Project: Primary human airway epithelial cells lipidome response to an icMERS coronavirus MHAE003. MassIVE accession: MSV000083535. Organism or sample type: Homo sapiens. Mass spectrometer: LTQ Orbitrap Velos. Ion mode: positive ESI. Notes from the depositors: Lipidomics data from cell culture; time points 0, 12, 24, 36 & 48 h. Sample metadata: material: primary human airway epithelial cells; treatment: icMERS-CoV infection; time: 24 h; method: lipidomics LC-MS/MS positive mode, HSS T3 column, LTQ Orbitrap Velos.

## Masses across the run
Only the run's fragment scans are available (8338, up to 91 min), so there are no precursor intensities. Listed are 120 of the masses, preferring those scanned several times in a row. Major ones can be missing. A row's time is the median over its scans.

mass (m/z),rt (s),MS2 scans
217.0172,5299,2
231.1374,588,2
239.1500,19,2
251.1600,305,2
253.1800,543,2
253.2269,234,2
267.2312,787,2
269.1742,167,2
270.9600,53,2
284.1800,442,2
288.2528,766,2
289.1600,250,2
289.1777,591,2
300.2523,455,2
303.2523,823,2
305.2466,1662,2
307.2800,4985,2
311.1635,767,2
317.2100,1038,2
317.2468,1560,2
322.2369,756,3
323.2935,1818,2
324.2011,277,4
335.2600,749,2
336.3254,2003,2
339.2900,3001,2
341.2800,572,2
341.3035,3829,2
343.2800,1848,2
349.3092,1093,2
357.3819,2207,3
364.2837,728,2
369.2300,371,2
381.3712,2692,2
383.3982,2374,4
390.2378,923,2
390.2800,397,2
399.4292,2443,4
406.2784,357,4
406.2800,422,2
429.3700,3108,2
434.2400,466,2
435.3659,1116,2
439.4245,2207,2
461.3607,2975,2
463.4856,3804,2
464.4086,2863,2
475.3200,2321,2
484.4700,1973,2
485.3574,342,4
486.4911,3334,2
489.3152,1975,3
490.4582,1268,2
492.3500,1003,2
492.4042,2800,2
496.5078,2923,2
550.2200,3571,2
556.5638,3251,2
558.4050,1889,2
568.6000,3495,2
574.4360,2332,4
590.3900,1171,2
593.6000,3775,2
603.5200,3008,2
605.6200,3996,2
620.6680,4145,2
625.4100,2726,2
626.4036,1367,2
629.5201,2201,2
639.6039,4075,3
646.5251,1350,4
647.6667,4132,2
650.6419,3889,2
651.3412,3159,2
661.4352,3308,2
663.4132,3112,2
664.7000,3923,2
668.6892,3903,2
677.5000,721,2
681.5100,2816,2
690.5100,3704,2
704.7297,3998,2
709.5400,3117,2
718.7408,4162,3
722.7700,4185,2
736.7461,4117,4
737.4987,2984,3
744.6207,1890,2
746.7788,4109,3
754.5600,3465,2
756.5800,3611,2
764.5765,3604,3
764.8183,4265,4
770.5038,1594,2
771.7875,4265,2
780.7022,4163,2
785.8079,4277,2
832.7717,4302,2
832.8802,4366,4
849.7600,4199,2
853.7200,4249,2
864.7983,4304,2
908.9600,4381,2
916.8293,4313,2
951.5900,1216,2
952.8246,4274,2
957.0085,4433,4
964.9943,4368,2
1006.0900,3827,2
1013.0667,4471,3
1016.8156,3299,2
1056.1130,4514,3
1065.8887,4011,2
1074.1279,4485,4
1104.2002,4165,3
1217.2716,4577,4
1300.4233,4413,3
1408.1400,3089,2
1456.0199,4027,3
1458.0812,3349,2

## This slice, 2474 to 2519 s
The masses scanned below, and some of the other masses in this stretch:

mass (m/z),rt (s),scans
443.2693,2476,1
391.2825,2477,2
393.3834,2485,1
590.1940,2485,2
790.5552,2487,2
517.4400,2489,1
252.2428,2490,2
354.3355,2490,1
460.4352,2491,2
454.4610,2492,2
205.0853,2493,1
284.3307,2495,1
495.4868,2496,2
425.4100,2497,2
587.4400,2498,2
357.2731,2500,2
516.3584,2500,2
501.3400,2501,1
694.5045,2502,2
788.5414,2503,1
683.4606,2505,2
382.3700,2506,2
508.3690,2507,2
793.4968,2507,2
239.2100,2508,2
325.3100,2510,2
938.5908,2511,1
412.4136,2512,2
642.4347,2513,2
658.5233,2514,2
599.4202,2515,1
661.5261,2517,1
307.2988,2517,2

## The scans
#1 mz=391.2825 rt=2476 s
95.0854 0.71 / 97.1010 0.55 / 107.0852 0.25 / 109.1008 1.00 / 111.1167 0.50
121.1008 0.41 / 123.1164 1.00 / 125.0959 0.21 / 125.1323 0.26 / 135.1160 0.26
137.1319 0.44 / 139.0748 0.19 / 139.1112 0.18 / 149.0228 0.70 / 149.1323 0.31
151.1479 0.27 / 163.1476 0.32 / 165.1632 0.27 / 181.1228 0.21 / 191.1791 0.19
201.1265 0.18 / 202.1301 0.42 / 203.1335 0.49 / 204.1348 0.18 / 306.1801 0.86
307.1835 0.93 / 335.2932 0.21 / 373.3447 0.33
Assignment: Tentative composition C24H39O4+.
Peak formulas, by exact mass:
  335.2932 C22H39O2+ (loss of C2O2)
  306.1801 C18H26O4+•
  201.1265 C14H17O+
  191.1791 C14H23+
  181.1228 C11H17O2+
  165.1632 C12H21+
  163.1476 C12H19+
  151.1479 C11H19+
  149.1323 C11H17+
  149.0228 C8H5O3+
  139.1112 C9H15O+
  139.0748 C8H11O2+
  137.1319 C10H17+
  135.1160 C10H15+
  125.1323 C9H17+
  125.0959 C8H13O+
  123.1164 C9H15+
  121.1008 C9H13+
  111.1167 C8H15+
  109.1008 C8H13+
  107.0852 C8H11+
  97.1010 C7H13+
  95.0854 C7H11+

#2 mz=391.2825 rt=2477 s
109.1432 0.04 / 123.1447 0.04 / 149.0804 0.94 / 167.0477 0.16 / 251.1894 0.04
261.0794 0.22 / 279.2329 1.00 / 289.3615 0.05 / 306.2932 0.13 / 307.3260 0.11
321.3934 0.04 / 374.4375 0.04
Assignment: Tentative composition C24H39O4+. This scan alone may not settle the call.
Peak formulas, by exact mass:
  279.2329 C18H31O2+
  167.0477 C12H7O+
  149.0804 C6H13O4+

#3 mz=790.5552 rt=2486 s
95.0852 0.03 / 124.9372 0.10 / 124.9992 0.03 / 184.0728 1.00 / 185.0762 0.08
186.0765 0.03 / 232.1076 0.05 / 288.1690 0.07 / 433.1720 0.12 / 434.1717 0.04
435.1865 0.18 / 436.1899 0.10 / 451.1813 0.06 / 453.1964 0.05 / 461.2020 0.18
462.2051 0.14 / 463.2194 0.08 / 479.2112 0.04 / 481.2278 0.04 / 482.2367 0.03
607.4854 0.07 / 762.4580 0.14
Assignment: Likely formula C42H80NO10P ([M+H]+, ion C42H81NO10P+). Class: Glycerophospholipids.
Peak formulas, by exact mass:
  607.4854 C37H68O4P+
  232.1076 C10H19NO3P+
  184.0728 C5H15NO4P+

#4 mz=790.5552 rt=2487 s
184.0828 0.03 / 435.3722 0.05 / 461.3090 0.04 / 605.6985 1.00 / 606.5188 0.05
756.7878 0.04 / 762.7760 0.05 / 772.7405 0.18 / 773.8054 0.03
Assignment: The ion is C42H81NO10P+. This scan alone may not settle the call. Much of the strong signal is not assigned to this ion.

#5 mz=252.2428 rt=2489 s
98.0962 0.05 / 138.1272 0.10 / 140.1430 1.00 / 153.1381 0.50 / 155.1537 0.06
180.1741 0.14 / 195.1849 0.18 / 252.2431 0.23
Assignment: Likely formula C15H29N3 ([M+H]+, ion C15H30N3+).
Peak formulas, by exact mass:
  252.2431 precursor
  195.1849 C12H23N2+ (loss of C3H7N)
  180.1741 C12H22N+ (loss of C3H8N2)
  155.1537 C9H19N2+ (loss of C6H11N)
  153.1381 C9H17N2+ (loss of C6H13N)
  140.1430 C9H18N+
  138.1272 C9H16N+
  98.0962 C6H12N+

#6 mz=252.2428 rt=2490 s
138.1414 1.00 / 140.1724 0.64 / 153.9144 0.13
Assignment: The ion is C15H30N3+. This scan alone may not settle the call.

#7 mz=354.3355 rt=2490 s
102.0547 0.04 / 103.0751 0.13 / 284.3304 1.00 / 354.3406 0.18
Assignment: Likely formula C22H43NO2 ([M+H]+, ion C22H44NO2+).
Peak formulas, by exact mass:
  284.3304 C19H42N+ (loss of C3H2O2)
  103.0751 C5H11O2+
  102.0547 C4H8NO2+

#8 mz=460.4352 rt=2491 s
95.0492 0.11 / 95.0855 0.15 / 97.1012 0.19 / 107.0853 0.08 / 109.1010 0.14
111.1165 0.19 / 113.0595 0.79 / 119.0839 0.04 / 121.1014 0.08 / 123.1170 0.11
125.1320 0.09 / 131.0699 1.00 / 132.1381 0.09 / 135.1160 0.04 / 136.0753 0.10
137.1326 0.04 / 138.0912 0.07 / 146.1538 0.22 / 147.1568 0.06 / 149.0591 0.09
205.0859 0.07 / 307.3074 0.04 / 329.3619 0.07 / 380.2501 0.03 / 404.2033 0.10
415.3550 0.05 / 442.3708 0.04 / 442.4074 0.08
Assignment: Tentative formulas, best first: C27H58NO4+, score 0.57. If C27H58NO4+: assigned product ions: 137.1326 C10H17+, 131.0699 C6H11O3+, 125.1320 C9H17+, 123.1170 C9H15+, 121.1014 C9H13+, 113.0595 C6H9O2+, 111.1165 C8H15+, 109.1010 C8H13+, 107.0853 C8H11+, 97.1012 C7H13+, 95.0855 C7H11+, 95.0492 C6H7O+.

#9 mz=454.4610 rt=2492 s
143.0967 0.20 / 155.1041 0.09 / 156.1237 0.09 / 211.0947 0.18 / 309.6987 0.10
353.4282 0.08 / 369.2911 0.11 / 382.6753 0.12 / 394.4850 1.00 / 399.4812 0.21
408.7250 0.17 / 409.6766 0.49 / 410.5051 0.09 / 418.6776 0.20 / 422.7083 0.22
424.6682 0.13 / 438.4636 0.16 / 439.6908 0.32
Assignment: Tentative composition C29H60NO2+. Another ion of the same compound would help confirm this. Much of the strong signal is not assigned to this ion.

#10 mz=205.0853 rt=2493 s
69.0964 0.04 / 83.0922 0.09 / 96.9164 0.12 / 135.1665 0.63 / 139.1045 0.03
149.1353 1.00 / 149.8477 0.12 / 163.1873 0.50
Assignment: Tentative composition C12H13O3+. This scan alone may not settle the call. Much of the strong signal is not assigned to this ion.

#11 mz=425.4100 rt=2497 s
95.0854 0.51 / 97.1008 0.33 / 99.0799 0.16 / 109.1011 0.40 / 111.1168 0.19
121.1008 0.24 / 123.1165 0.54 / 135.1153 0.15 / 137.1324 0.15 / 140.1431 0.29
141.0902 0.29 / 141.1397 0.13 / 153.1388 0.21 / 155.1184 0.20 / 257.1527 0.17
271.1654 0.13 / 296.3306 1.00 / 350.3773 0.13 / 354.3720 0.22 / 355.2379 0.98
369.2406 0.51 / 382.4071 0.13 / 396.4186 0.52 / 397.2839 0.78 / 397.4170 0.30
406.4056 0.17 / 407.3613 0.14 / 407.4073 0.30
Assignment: Precursor loses CO to 397.4170, HNCO to 382.4071, C2H5NO2 to 350.3773. Fragments with one fitting formula: 155.1184 C8H15N2O+, 153.1388 C9H17N2+, 140.1431 C9H18N+, 137.1324 C10H17+, 123.1165 C9H15+, 121.1008 C9H13+, 111.1168 C8H15+, 109.1011 C8H13+, 97.1008 C7H13+, 95.0854 C7H11+.

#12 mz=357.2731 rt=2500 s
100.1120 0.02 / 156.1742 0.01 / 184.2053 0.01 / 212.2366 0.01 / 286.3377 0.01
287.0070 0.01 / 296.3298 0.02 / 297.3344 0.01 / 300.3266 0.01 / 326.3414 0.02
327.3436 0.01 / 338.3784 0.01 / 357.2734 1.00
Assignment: Fragments with one fitting formula: 156.1742 C10H22N+, 100.1120 C6H14N+.

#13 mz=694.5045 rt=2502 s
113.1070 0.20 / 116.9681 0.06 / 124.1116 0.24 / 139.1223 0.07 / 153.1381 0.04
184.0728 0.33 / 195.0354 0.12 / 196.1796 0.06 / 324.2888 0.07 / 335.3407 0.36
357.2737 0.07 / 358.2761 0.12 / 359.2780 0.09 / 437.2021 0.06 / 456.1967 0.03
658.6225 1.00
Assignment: Fragments with one fitting formula: 139.1223 C8H15N2+, 124.1116 C8H14N+, 113.1070 C6H13N2+.

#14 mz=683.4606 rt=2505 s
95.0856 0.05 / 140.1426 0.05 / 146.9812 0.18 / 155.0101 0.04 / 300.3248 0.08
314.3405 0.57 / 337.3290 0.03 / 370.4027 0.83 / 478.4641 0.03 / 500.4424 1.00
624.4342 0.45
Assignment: Fragments with one fitting formula: 140.1426 C9H18N+, 95.0856 C7H11+.

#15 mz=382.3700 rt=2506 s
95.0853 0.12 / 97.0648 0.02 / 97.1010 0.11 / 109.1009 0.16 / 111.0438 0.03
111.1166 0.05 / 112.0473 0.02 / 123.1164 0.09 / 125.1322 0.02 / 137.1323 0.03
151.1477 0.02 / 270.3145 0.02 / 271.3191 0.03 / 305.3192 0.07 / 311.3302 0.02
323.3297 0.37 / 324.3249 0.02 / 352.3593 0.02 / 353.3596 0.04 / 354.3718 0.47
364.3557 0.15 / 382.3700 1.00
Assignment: Fragments with one fitting formula: 137.1323 C10H17+, 123.1164 C9H15+, 111.1166 C8H15+, 109.1009 C8H13+, 97.1010 C7H13+, 95.0853 C7H11+.

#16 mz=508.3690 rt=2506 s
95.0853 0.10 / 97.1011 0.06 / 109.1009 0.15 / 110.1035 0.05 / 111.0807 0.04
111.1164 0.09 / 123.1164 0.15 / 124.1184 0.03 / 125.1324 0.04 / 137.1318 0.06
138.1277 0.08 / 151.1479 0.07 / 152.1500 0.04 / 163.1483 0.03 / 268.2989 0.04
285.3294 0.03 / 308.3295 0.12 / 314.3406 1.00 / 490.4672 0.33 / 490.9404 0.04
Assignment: Fragments with one fitting formula: 151.1479 C11H19+, 138.1277 C9H16N+, 137.1318 C10H17+, 123.1164 C9H15+, 111.1164 C8H15+, 109.1009 C8H13+, 97.1011 C7H13+, 95.0853 C7H11+.

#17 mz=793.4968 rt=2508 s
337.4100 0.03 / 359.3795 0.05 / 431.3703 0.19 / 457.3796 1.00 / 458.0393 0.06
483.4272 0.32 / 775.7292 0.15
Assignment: Tentative composition C42H75NaO10P+.
Peak formulas, by exact mass:
  431.3703 C25H51O5+

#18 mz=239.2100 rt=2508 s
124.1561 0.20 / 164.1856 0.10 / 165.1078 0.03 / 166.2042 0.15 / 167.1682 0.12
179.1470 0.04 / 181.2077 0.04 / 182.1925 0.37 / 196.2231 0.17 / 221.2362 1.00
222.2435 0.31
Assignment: The ion is C14H27N2O+. This scan alone may not settle the call. Much of the strong signal is not assigned to this ion.

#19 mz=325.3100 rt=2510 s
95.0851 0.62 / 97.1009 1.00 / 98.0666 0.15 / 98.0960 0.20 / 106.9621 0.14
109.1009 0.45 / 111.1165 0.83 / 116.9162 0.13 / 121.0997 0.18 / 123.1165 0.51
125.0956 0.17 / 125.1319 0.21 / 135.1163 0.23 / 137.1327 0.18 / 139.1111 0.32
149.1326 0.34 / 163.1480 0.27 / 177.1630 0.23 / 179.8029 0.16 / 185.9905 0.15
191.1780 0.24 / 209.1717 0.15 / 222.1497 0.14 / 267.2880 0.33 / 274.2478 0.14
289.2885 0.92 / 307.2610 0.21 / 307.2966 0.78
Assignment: Likely formula C21H40O2 ([M+H]+, ion C21H41O2+). Class: Fatty Acyls.
Peak formulas, by exact mass:
  307.2966 C21H39O+ (loss of H2O)
  289.2885 C21H37+ (loss of 2 H2O)
  177.1630 C13H21+
  163.1480 C12H19+
  149.1326 C11H17+
  139.1111 C9H15O+
  137.1327 C10H17+
  135.1163 C10H15+
  125.1319 C9H17+
  125.0956 C8H13O+
  123.1165 C9H15+
  121.0997 C9H13+
  111.1165 C8H15+
  109.1009 C8H13+
  97.1009 C7H13+
  95.0851 C7H11+

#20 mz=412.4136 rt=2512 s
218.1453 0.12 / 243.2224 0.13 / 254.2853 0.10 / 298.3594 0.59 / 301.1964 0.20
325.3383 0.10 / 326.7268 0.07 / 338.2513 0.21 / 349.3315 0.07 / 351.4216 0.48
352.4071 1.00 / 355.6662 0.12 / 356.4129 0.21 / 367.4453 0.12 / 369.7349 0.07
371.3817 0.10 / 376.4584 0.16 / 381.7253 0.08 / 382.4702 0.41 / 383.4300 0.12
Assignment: Tentative composition C26H54NO2+.

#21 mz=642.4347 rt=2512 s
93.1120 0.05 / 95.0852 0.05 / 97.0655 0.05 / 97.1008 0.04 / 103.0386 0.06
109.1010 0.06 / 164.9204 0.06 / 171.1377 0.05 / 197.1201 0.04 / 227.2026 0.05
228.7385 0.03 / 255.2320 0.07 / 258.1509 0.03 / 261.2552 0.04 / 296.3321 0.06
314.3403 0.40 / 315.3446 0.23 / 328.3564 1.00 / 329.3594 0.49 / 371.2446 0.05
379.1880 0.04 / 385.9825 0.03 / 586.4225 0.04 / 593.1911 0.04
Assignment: Fragments with one fitting formula: 109.1010 C8H13+, 103.0386 C4H7O3+, 97.0655 C6H9O+.

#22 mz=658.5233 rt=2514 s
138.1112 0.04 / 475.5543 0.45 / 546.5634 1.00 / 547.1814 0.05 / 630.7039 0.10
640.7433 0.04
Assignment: Likely inorganic or metal-containing ion. This scan alone may not settle the call.

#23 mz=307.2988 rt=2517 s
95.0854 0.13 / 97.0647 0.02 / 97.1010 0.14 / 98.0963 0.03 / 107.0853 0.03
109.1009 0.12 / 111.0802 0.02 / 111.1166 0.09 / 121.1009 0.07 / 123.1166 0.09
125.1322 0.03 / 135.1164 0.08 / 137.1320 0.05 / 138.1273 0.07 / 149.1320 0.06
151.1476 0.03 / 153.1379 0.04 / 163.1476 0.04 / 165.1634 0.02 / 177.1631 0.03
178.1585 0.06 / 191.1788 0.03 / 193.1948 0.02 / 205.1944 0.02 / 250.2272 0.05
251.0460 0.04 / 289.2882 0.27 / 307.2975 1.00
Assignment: The ion is C21H39O+.
Peak formulas, by exact mass:
  307.2975 precursor
  289.2882 C21H37+ (loss of H2O)
  205.1944 C15H25+
  193.1948 C14H25+
  191.1788 C14H23+
  177.1631 C13H21+
  165.1634 C12H21+
  163.1476 C12H19+
  151.1476 C11H19+
  149.1320 C11H17+
  137.1320 C10H17+
  135.1164 C10H15+
  125.1322 C9H17+
  123.1166 C9H15+
  121.1009 C9H13+
  111.1166 C8H15+
  111.0802 C7H11O+
  109.1009 C8H13+
  107.0853 C8H11+
  97.1010 C7H13+
  97.0647 C6H9O+
  95.0854 C7H11+

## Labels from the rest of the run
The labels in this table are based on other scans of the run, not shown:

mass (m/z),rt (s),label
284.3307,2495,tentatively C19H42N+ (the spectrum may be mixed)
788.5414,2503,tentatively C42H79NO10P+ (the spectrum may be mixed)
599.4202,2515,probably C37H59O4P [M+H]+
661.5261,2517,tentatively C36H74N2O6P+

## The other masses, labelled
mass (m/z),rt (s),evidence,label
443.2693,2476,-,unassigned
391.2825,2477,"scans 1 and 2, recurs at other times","tentatively C24H39O4+ (perhaps background, or a peak's tail)"
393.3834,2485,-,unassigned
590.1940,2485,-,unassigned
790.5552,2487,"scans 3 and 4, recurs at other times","probably C42H80NO10P [M+H]+ (perhaps background, or a peak's tail)"
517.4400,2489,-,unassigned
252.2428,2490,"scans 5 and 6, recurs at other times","probably C15H29N3 [M+H]+ (perhaps background, or a peak's tail)"
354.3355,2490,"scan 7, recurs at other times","probably C22H43NO2 [M+H]+ (perhaps background, or a peak's tail)"
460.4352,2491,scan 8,unassigned
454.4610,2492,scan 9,tentatively C29H60NO2+ (the spectrum may be mixed)
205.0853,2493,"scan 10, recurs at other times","tentatively C12H13O3+ (the spectrum may be mixed) (perhaps background, or a peak's tail)"
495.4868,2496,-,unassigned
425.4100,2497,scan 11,unassigned
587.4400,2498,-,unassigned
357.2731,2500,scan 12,unassigned
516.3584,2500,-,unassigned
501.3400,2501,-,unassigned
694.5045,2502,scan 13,unassigned
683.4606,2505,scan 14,unassigned
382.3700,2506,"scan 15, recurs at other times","unassigned (perhaps background, or a peak's tail)"
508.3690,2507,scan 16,unassigned
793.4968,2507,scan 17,tentatively C42H75NaO10P+
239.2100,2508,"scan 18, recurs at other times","probably C14H27N2O+ (the spectrum may be mixed) (perhaps background, or a peak's tail)"
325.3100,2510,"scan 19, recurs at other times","probably C21H40O2 [M+H]+ (perhaps background, or a peak's tail)"
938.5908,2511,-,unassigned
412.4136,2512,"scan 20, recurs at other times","tentatively C26H54NO2+ (perhaps background, or a peak's tail)"
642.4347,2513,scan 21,unassigned
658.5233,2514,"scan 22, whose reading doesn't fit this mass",unassigned
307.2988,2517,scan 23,C21H39O+